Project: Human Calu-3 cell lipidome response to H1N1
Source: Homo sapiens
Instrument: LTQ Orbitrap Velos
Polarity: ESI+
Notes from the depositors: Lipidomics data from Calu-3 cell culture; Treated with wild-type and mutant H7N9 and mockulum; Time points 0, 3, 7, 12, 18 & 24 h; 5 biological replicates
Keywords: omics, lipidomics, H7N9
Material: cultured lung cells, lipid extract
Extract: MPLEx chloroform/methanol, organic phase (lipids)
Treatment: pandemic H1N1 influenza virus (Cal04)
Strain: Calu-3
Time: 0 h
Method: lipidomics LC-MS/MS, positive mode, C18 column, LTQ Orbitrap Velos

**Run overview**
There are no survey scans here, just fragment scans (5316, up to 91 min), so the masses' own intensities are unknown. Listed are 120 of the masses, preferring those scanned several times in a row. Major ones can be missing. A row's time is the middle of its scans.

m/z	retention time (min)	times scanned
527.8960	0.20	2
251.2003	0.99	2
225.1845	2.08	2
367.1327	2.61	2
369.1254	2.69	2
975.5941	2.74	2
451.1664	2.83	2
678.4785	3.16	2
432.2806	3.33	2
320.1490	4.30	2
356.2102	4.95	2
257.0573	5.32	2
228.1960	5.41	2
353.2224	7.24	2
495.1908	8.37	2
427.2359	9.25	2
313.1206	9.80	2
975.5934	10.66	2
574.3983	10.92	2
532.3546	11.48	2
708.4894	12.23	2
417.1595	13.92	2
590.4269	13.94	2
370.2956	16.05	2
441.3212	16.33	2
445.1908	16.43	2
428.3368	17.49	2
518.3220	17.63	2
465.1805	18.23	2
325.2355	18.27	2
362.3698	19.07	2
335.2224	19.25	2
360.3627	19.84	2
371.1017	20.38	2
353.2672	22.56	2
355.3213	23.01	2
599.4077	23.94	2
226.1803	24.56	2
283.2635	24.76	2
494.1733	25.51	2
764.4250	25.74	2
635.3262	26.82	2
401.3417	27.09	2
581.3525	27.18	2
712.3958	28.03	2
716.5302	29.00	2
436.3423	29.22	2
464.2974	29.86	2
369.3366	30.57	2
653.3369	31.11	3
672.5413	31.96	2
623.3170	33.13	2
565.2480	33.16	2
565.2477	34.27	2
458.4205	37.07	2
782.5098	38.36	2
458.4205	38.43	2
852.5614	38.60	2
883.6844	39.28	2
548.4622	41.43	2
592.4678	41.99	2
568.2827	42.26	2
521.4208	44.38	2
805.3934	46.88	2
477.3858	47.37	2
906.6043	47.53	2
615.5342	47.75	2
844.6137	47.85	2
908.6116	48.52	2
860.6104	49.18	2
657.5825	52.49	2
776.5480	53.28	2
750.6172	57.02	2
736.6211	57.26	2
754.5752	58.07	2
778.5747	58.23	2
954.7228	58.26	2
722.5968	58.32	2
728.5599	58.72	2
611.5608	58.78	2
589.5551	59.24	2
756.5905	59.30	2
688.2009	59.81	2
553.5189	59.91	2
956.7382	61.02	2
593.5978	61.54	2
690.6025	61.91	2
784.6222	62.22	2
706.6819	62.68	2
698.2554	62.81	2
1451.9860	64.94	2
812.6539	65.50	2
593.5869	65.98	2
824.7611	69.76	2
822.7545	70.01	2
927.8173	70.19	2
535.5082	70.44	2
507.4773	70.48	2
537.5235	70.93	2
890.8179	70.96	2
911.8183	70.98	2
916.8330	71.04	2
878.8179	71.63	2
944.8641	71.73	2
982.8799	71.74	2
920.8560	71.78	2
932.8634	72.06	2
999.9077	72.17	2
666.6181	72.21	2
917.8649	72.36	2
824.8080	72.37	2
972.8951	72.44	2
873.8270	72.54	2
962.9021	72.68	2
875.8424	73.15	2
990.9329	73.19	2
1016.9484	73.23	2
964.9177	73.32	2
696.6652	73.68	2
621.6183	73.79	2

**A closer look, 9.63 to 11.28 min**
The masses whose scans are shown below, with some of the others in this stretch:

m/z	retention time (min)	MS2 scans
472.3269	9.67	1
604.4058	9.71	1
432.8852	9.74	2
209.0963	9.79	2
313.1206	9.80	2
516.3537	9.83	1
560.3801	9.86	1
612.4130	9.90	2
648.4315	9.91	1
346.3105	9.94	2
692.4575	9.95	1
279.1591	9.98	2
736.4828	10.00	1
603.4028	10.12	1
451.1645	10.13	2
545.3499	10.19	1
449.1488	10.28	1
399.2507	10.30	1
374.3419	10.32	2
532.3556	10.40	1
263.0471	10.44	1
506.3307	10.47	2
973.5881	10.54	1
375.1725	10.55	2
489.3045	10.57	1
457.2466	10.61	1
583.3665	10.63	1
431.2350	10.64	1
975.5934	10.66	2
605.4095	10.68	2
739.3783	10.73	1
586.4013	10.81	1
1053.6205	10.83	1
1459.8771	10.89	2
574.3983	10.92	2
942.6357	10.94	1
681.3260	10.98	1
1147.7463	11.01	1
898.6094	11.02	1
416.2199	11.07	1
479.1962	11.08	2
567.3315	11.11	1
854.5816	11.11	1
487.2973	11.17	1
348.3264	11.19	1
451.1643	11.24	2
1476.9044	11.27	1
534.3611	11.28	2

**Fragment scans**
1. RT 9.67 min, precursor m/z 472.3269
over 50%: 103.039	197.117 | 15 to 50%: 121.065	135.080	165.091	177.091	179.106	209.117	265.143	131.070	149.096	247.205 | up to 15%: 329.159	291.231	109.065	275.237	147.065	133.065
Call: [M+NH4]+ of C25H42O7; a weak lead is CCCCCCCCCc1ccc(OCCOCCOCCOCCOCC(=O)O)cc1 or something close to it. Estimated probability 0.52.
Candidates for C25H42O7 [M+NH4]+, with the chance of each: CCCCCCCCCc1ccc(OCCOCCOCCOCCOCC(=O)O)cc1, p=21% | CCC(C)CCC(CC)c1ccc(OCCOCCOCCOCCOCC(=O)O)cc1, p=9% | CCCCCCC(C)(C)c1ccc(OCCOCCOCCOCCOCC(=O)O)cc1 (in silico), p=5% | something else, p=65%
Peaks: 329.159: C16H25O7+ | 291.231: C19H31O2+ | 275.237: C19H31O+ | 247.205: C17H27O+ | 209.117: C12H17O3+ | 197.117: C11H17O3+ | 179.106: C11H15O2+ | 177.091: C11H13O2+ | 165.091: C10H13O2+ | 149.096: C10H13O+ | 147.065: C6H11O4+ | 135.080: C9H11O+ | 133.065: C9H9O+ | 131.070: C6H11O3+ | 121.065: C8H9O+ | 109.065: C7H9O+ | 103.039: C4H7O3+

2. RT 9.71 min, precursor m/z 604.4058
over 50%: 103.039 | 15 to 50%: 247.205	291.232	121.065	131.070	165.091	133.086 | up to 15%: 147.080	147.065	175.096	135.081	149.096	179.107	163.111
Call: [M+NH4]+ of C31H54O10; a weak lead is CCCCCCCCCc1ccc(OCCOCCOCCOCCOCCOCCOCCOCC(=O)O)cc1 or something close to it. Estimated probability 0.52.
Candidates for C31H54O10 [M+NH4]+, with the chance of each: CCCCCCCCCc1ccc(OCCOCCOCCOCCOCCOCCOCCOCC(=O)O)cc1, p=37% | CCC(C)CCC(CC)c1ccc(OCCOCCOCCOCCOCCOCCOCCOCC(=O)O)cc1, p=6% | something else, p=57%
Peaks: 291.232: C19H31O2+ | 247.205: C17H27O+ | 179.107: C11H15O2+ | 175.096: C8H15O4+ | 165.091: C10H13O2+ | 149.096: C10H13O+ | 147.080: C10H11O+ | 147.065: C6H11O4+ | 135.081: C9H11O+ | 133.086: C6H13O3+ | 131.070: C6H11O3+ | 121.065: C8H9O+ | 103.039: C4H7O3+

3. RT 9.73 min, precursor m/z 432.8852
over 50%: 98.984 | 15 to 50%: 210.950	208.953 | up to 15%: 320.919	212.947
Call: Likely inorganic or metal-containing ion. Estimated probability 0.80.

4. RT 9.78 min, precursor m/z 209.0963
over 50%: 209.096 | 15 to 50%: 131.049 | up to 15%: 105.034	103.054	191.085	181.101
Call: Likely formula C15H12O ([M+H]+, ion C15H13O+). Estimated probability 1.00. Class: Linear 1,3-diarylpropanoids.
Candidates for C15H12O [M+H]+, with the chance of each: Chalcone, O=C(C=Cc1ccccc1)c1ccccc1, p=49% | something else, p=51%
Peaks: 209.096: C15H13O+ (precursor) | 191.085: C15H11+ (loss of H2O) | 181.101: C14H13+ (loss of CO) | 131.049: C9H7O+ (loss of C6H6) | 105.034: C7H5O+ | 103.054: C8H7+

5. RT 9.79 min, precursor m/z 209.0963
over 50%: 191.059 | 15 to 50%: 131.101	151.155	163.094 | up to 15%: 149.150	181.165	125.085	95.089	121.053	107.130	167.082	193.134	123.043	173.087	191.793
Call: The ion is C15H13O+. This scan alone may not settle the call. Some main peaks are unassigned, so the spectrum may be mixed.

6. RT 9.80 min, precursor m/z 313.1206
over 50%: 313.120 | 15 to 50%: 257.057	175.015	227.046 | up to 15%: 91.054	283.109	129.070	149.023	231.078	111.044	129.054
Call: Losses from the precursor: C4H8 to 257.057. Fragments with one fitting formula: 129.070 C10H9+, 91.054 C7H7+. Candidate ion formulas, none certain: C15H22O5P+, score 0.47.

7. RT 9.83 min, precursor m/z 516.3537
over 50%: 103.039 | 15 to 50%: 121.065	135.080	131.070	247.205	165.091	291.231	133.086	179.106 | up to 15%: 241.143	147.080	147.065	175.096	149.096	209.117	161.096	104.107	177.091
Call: [M+NH4]+ of C27H46O8; a weak lead is CCCCCCCCCc1ccc(OCCOCCOCCOCCOCCOCC(=O)O)cc1 or something close to it. Estimated probability 0.52.
Candidates for C27H46O8 [M+NH4]+, with the chance of each: CCCCCCCCCc1ccc(OCCOCCOCCOCCOCCOCC(=O)O)cc1, p=24% | CCC(C)CCC(CC)c1ccc(OCCOCCOCCOCCOCCOCC(=O)O)cc1, p=8% | something else, p=68%
Peaks: 291.231: C19H31O2+ | 247.205: C17H27O+ | 241.143: C13H21O4+ | 209.117: C12H17O3+ | 179.106: C11H15O2+ | 177.091: C11H13O2+ | 175.096: C8H15O4+ | 165.091: C10H13O2+ | 161.096: C11H13O+ | 149.096: C10H13O+ | 147.080: C10H11O+ | 147.065: C6H11O4+ | 135.080: C9H11O+ | 131.070: C6H11O3+ | 121.065: C8H9O+ | 103.039: C4H7O3+

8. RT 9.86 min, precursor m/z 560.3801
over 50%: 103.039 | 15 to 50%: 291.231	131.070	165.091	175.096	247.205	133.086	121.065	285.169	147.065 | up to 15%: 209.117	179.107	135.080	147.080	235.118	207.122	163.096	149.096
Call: Likely formula C29H50O9 ([M+NH4]+, ion C29H54NO9+). Estimated probability 0.73.
Candidates for C29H50O9 [M+NH4]+, with the chance of each: CCCCCCCCCc1ccc(OCCOCCOCCOCCOCCOCCOCC(=O)O)cc1, p=10% | CCC(C)CCC(CC)c1ccc(OCCOCCOCCOCCOCCOCCOCC(=O)O)cc1, p=6% | something else, p=84%
Peaks: 291.231: C19H31O2+ | 285.169: C15H25O5+ | 247.205: C17H27O+ | 235.118: C10H19O6+ | 209.117: C12H17O3+ | 207.122: C9H19O5+ | 179.107: C11H15O2+ | 175.096: C8H15O4+ | 165.091: C10H13O2+ | 163.096: C7H15O4+ | 147.080: C10H11O+ | 147.065: C6H11O4+ | 135.080: C9H11O+ | 133.086: C6H13O3+ | 131.070: C6H11O3+ | 121.065: C8H9O+ | 103.039: C4H7O3+

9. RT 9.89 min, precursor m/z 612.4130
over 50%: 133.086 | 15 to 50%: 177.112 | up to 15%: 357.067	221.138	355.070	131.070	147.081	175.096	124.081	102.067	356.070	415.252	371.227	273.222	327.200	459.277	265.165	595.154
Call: Fragments with one fitting formula: 133.086 C6H13O3+, 131.070 C6H11O3+.

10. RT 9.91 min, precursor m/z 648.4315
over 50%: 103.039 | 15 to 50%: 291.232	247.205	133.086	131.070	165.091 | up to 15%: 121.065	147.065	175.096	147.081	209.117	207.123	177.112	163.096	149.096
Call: Level 3: related to the [M+NH4]+ ion of Nonoxynol-9, CCCCCCCCCc1ccc(OCCOCCOCCOCCOCCOCCOCCOCCOCCO)cc1, with +O -H2 (+13.9793 Da). (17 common, 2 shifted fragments) Ion C33H62NO11+, neutral C33H58O11. Treat the relationship as a lead only.
Peaks: 291.232: C19H31O2+ | 247.205: C17H27O+ | 209.117: C12H17O3+ | 177.112: C8H17O4+ | 175.096: C8H15O4+ | 165.091: C10H13O2+ | 149.096: C10H13O+ | 147.081: C10H11O+ | 147.065: C6H11O4+ | 133.086: C6H13O3+ | 131.070: C6H11O3+ | 121.065: C8H9O+ | 103.039: C4H7O3+

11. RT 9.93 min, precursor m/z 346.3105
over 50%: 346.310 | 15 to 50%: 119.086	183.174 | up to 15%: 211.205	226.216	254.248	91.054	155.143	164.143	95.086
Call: Likely formula C23H39NO ([M+H]+, ion C23H40NO+). Estimated probability 0.82.
Peaks: 346.310: C23H40NO+ (precursor) | 254.248: C16H32NO+ (loss of C7H8) | 226.216: C14H28NO+ | 211.205: C14H27O+ | 183.174: C12H23O+ | 164.143: C11H18N+ | 155.143: C10H19O+ | 119.086: C9H11+ | 91.054: C7H7+

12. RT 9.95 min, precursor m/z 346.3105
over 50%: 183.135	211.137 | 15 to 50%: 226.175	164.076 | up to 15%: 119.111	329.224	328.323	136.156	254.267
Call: The ion is C23H40NO+. This scan alone may not settle the call. Some main peaks are unassigned, so the spectrum may be mixed.

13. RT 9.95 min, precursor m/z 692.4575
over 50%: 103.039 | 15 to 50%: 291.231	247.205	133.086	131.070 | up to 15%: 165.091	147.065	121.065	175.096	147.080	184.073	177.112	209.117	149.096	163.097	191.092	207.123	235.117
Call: Tentative composition C35H66NO12+. This spectrum alone may not be enough to confirm it. Estimated probability 0.67.
Candidates for C35H62O12 [M+NH4]+, with the chance of each: CCCCCCCCCc1ccc(OCCOCCOCCOCCOCCOCCOCCOCCOCCOCC(=O)O)cc1, p=30% | CCC(C)CCC(CC)c1ccc(OCCOCCOCCOCCOCCOCCOCCOCCOCCOCC(=O)O)cc1, p=4% | something else, p=66%
Peaks: 291.231: C19H31O2+ | 247.205: C17H27O+ | 209.117: C12H17O3+ | 177.112: C8H17O4+ | 175.096: C8H15O4+ | 165.091: C10H13O2+ | 163.097: C7H15O4+ | 149.096: C10H13O+ | 147.080: C10H11O+ | 147.065: C6H11O4+ | 133.086: C6H13O3+ | 131.070: C6H11O3+ | 121.065: C8H9O+ | 103.039: C4H7O3+

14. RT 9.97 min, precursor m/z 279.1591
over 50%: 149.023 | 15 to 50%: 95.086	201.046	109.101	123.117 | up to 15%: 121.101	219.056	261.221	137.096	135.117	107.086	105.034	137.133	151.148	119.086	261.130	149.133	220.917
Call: Likely formula C16H22O4 ([M+H]+, ion C16H23O4+). Estimated probability 0.97. Class: Benzene and substituted derivatives.
Peaks: 151.148: C11H19+ | 149.133: C11H17+ | 149.023: C8H5O3+ | 137.133: C10H17+ | 137.096: C9H13O+ | 135.117: C10H15+ | 123.117: C9H15+ | 121.101: C9H13+ | 119.086: C9H11+ | 109.101: C8H13+ | 107.086: C8H11+ | 105.034: C7H5O+ | 95.086: C7H11+

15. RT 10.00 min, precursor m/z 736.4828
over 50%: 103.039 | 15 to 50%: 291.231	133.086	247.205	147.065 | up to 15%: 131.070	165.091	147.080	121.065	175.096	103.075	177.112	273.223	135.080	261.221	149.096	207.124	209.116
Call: Fragments with one fitting formula: 147.065 C6H11O4+, 133.086 C6H13O3+, 131.070 C6H11O3+, 121.065 C8H9O+, 103.039 C4H7O3+.

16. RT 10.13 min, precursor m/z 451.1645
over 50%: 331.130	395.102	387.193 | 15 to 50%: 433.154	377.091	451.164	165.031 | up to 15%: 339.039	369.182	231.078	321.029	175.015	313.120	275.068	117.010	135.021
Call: Losses from the precursor: H2O to 433.154, C4H8 to 395.102. Candidate ion formulas, none certain: C19H33O8P2+, score 0.61; C24H29NaO5P+, score 0.10. Top candidate: [M+H]+ of C19H32O8P2. If C19H33O8P2+: assigned ions: 433.154 C19H31O7P2+, 395.102 C15H25O8P2+, 377.091 C15H23O7P2+, 369.182 C19H30O5P+, 339.039 C11H17O8P2+, 321.029 C11H15O7P2+, 313.120 C15H22O5P+, 231.078 C10H16O4P+, 175.015 C6H8O4P+, 165.031 C5H10O4P+.

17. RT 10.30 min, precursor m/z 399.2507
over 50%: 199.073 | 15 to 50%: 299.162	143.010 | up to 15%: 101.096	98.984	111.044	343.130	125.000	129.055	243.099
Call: Formula C18H39O7P, ion [M+H]+. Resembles Tri(butoxyethyl)phosphate (CCCCOCCOP(=O)(OCCOCCCC)OCCOCCCC) but not peak for peak; possibly an isomer. Compound class: Organic acids and derivatives > Organic phosphoric acids and derivatives.
Peaks: 299.162: C12H28O6P+ | 243.099: C8H20O6P+ | 199.073: C6H16O5P+ | 143.010: C2H8O5P+ | 125.000: C2H6O4P+ | 101.096: C6H13O+ | 98.984: H4O4P+

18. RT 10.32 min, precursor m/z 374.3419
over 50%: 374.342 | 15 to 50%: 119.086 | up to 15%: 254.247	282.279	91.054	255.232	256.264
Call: Likely formula C25H43NO ([M+H]+, ion C25H44NO+). Estimated probability 0.78.
Candidates for C25H43NO [M+H]+, with the chance of each: CCCCCCCCCCCCCCCC(=O)NC(C)Cc1ccccc1 (in silico), p=18% | CCCCCCCCCCCCCCCC(=O)NCC(C)c1ccccc1 (in silico), p=3% | something else, p=79%
Peaks: 374.342: C25H44NO+ (precursor) | 282.279: C18H36NO+ (loss of C7H8) | 254.247: C16H32NO+ | 119.086: C9H11+ | 91.054: C7H7+

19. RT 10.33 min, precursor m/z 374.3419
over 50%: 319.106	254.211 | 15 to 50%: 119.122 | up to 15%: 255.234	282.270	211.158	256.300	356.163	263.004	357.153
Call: The ion is C25H44NO+. This scan alone may not settle the call.

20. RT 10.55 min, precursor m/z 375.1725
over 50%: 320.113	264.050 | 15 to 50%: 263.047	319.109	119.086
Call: Losses from the precursor: C4H8 to 319.109. Fragments with one fitting formula: 119.086 C9H11+.

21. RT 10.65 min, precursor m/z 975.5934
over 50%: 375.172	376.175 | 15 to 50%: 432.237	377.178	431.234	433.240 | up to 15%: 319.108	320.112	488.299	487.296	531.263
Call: Tentative composition C58H87O8P2+. The selected precursor is its M+2 isotope peak. Estimated probability 0.64.

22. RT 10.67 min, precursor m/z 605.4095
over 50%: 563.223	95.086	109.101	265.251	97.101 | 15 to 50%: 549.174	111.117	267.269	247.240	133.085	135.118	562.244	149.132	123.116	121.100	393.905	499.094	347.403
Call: Fragments with one fitting formula: 123.116 C9H15+, 121.100 C9H13+, 111.117 C8H15+, 109.101 C8H13+, 97.101 C7H13+, 95.086 C7H11+.

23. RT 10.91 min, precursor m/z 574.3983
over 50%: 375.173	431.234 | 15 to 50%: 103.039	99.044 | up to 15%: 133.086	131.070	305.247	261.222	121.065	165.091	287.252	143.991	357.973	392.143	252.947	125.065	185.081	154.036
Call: Fragments with one fitting formula: 133.086 C6H13O3+, 121.065 C8H9O+, 103.039 C4H7O3+.

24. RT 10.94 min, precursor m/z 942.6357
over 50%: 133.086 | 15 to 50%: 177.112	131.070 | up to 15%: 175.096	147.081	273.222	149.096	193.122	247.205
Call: Likely formula C47H88O17 ([M+NH4]+, ion C47H92NO17+). Estimated probability 0.75.
Candidates for C47H88O17 [M+NH4]+, with the chance of each: CCCCCCCCCc1ccc(OCCOCCOCCOCCOCCOCCOCCOCCOCCOCCOCCOCCOCCOCCOCCOCCO)cc1, p=9% | CCCCCC(C)(CC)c1ccc(OCCOCCOCCOCCOCCOCCOCCOCCOCCOCCOCCOCCOCCOCCOCCOCCO)cc1, p=5% | CCCCCCC(C)(C)c1ccc(OCCOCCOCCOCCOCCOCCOCCOCCOCCOCCOCCOCCOCCOCCOCCOCCO)cc1, p=4% | CCCC(C)(CC(C)C)c1ccc(OCCOCCOCCOCCOCCOCCOCCOCCOCCOCCOCCOCCOCCOCCOCCOCCO)cc1, p=3% | something else, p=79%
Peaks: 273.222: C19H29O+ | 177.112: C8H17O4+ | 175.096: C8H15O4+ | 147.081: C10H11O+ | 133.086: C6H13O3+ | 131.070: C6H11O3+

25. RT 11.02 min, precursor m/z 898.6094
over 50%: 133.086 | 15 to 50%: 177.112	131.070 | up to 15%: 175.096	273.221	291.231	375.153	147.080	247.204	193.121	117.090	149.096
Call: [M+NH4]+ of C45H84O16; a weak lead is CCCCCCCCCc1ccc(OCCOCCOCCOCCOCCOCCOCCOCCOCCOCCOCCOCCOCCOCCOCCO)cc1 or something close to it. Estimated probability 0.51.
Candidates for C45H84O16 [M+NH4]+, with the chance of each: CCCCCCCCCc1ccc(OCCOCCOCCOCCOCCOCCOCCOCCOCCOCCOCCOCCOCCOCCOCCO)cc1, p=12% | CCCCCC(C)(CC)c1ccc(OCCOCCOCCOCCOCCOCCOCCOCCOCCOCCOCCOCCOCCOCCOCCO)cc1, p=4% | something else, p=84%
Peaks: 291.231: C19H31O2+ | 273.221: C19H29O+ | 177.112: C8H17O4+ | 175.096: C8H15O4+ | 147.080: C10H11O+ | 133.086: C6H13O3+ | 131.070: C6H11O3+

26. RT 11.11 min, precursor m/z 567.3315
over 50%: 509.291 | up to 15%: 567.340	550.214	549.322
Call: Precursor ion composition C34H47O7+; no structure assigned.
Peaks: 549.322: C34H45O6+ (loss of H2O) | 509.291: C31H41O6+ (loss of C3H6O)

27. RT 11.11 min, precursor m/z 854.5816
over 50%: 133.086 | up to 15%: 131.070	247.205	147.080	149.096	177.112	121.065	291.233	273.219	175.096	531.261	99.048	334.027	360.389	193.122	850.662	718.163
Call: [M+NH4]+ of C43H80O15; a weak lead is CCCCCCCCCc1ccc(OCCOCCOCCOCCOCCOCCOCCOCCOCCOCCOCCOCCOCCOCCO)cc1 or something close to it. Estimated probability 0.51.
Candidates for C43H80O15 [M+NH4]+, with the chance of each: CCCCCCCCCc1ccc(OCCOCCOCCOCCOCCOCCOCCOCCOCCOCCOCCOCCOCCOCCO)cc1, p=11% | CCC(C)CCC(CC)c1ccc(OCCOCCOCCOCCOCCOCCOCCOCCOCCOCCOCCOCCOCCOCCO)cc1, p=4% | CCCCCCC(C)(C)c1ccc(OCCOCCOCCOCCOCCOCCOCCOCCOCCOCCOCCOCCOCCOCCO)cc1, p=3% | something else, p=82%
Peaks: 291.233: C19H31O2+ | 247.205: C17H27O+ | 177.112: C8H17O4+ | 175.096: C8H15O4+ | 149.096: C10H13O+ | 147.080: C10H11O+ | 133.086: C6H13O3+ | 131.070: C6H11O3+ | 121.065: C8H9O+

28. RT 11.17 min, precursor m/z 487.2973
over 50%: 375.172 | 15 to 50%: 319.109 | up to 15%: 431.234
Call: Likely formula C29H43O4P ([M+H]+, ion C29H44O4P+). Estimated probability 0.94. Class: Organic phosphoric acids and derivatives.
Candidates for C29H43O4P [M+H]+, with the chance of each: CC(C)(C)c1cc2c(c(C(C)(C)C)c1)OP(=O)(O)Oc1c(cc(C(C)(C)C)cc1C(C)(C)C)C2, p=48% | CC(C)(C)c1ccc2c(C(C)(C)C)c1Cc1c(C(C)(C)C)ccc(c1C(C)(C)C)OP(=O)(O)O2, p=4% | COP1(=O)Oc2c(cc(C(C)(C)C)cc2C(C)(C)C)-c2cc(C(C)(C)C)cc(C(C)(C)C)c2O1, p=4% | CC(C)(C)c1cc2c(c(C(C)(C)C)c1)Cc1c(cc(C(C)(C)C)cc1C(C)(C)C)OP(=O)(O)O2, p=4% | something else, p=40%
Peaks: 431.234: C25H36O4P+ (loss of C4H8) | 375.172: C21H28O4P+ | 319.109: C17H20O4P+

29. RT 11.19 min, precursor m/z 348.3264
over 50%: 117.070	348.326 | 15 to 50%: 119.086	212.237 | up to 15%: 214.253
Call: The ion is C23H42NO+. Estimated probability 1.00. Class: Benzene and substituted derivatives.
Peaks: 348.326: C23H42NO+ (precursor) | 214.253: C14H32N+ | 212.237: C14H30N+ | 119.086: C9H11+ | 117.070: C9H9+

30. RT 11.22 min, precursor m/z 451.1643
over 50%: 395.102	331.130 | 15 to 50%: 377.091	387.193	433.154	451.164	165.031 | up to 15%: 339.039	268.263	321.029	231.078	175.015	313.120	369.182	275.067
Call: Losses from the precursor: H2O to 433.154, C4H8 to 395.102. Candidate ion formulas, none certain: C19H33O8P2+, score 0.63; C24H29NaO5P+, score 0.08. Top candidate: [M+H]+ of C19H32O8P2. If C19H33O8P2+: fragment formulas: 433.154 C19H31O7P2+, 395.102 C15H25O8P2+, 377.091 C15H23O7P2+, 369.182 C19H30O5P+, 339.039 C11H17O8P2+, 321.029 C11H15O7P2+, 313.120 C15H22O5P+, 231.078 C10H16O4P+, 175.015 C6H8O4P+, 165.031 C5H10O4P+.

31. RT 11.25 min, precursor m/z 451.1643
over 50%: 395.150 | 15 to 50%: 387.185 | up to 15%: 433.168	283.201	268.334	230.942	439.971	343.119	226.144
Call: Candidate ion formulas, none certain: C20H27N4O6S+, score 0.11.

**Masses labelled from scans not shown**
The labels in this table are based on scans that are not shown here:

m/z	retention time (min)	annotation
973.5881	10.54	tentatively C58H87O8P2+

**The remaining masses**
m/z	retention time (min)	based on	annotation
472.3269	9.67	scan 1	tentatively CCCCCCCCCc1ccc(OCCOCCOCCOCCOCC(=O)O)cc1 or an isomer, C25H42O7 [M+NH4]+, usually a lab contaminant
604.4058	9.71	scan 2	tentatively CCCCCCCCCc1ccc(OCCOCCOCCOCCOCCOCCOCCOCC(=O)O)cc1 or an isomer, C31H54O10 [M+NH4]+, usually a lab contaminant
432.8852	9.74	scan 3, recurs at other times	probably an inorganic or metal-containing ion (perhaps background, or a peak's tail)
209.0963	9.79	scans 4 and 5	probably C15H12O [M+H]+
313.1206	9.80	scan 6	not assigned
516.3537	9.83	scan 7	tentatively CCCCCCCCCc1ccc(OCCOCCOCCOCCOCCOCC(=O)O)cc1 or an isomer, C27H46O8 [M+NH4]+, usually a lab contaminant
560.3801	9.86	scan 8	probably C29H50O9 [M+NH4]+, in a PEG-type series, so probably a contaminant
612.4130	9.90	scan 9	not assigned
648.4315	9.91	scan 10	probably C33H58O11 [M+NH4]+, in a PEG-type series, so probably a contaminant
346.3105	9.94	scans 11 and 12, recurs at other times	probably C23H39NO [M+H]+ (perhaps background, or a peak's tail)
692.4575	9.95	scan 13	tentatively C35H66NO12+, in a PEG-type series, so probably a contaminant
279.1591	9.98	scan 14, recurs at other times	probably C16H22O4 [M+H]+ (perhaps background, or a peak's tail)
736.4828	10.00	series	probably a PEG-type polymer or detergent, one of a series 44.026 Da apart in neutral mass
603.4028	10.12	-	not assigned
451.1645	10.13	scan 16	not assigned
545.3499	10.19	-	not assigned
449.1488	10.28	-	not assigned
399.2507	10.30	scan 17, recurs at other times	tentatively Tri(butoxyethyl)phosphate or an isomer, C18H39O7P [M+H]+, usually a lab contaminant (perhaps background, or a peak's tail)
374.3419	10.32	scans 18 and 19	probably C25H43NO [M+H]+
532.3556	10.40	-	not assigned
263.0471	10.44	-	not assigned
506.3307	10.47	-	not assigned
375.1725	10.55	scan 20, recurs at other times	not assigned (perhaps background, or a peak's tail)
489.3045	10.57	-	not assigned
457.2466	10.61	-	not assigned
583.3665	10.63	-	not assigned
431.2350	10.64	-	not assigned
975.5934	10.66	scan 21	perhaps an isotope peak of C58H87O8P2+
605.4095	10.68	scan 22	not assigned
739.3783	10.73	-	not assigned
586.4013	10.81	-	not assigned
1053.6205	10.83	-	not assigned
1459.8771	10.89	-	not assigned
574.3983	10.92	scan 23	not assigned
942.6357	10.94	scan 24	probably C47H88O17 [M+NH4]+
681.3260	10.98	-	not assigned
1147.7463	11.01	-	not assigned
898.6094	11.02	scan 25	tentatively CCCCCCCCCc1ccc(OCCOCCOCCOCCOCCOCCOCCOCCOCCOCCOCCOCCOCCOCCOCCO)cc1 or an isomer, C45H84O16 [M+NH4]+, usually a lab contaminant
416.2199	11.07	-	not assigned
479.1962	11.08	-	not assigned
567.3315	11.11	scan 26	C34H47O7+
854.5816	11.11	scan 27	tentatively CCCCCCCCCc1ccc(OCCOCCOCCOCCOCCOCCOCCOCCOCCOCCOCCOCCOCCOCCO)cc1 or an isomer, C43H80O15 [M+NH4]+, usually a lab contaminant
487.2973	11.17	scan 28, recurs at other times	probably C29H43O4P [M+H]+ (perhaps background, or a peak's tail)
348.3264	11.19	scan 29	C23H42NO+
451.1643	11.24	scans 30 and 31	not assigned
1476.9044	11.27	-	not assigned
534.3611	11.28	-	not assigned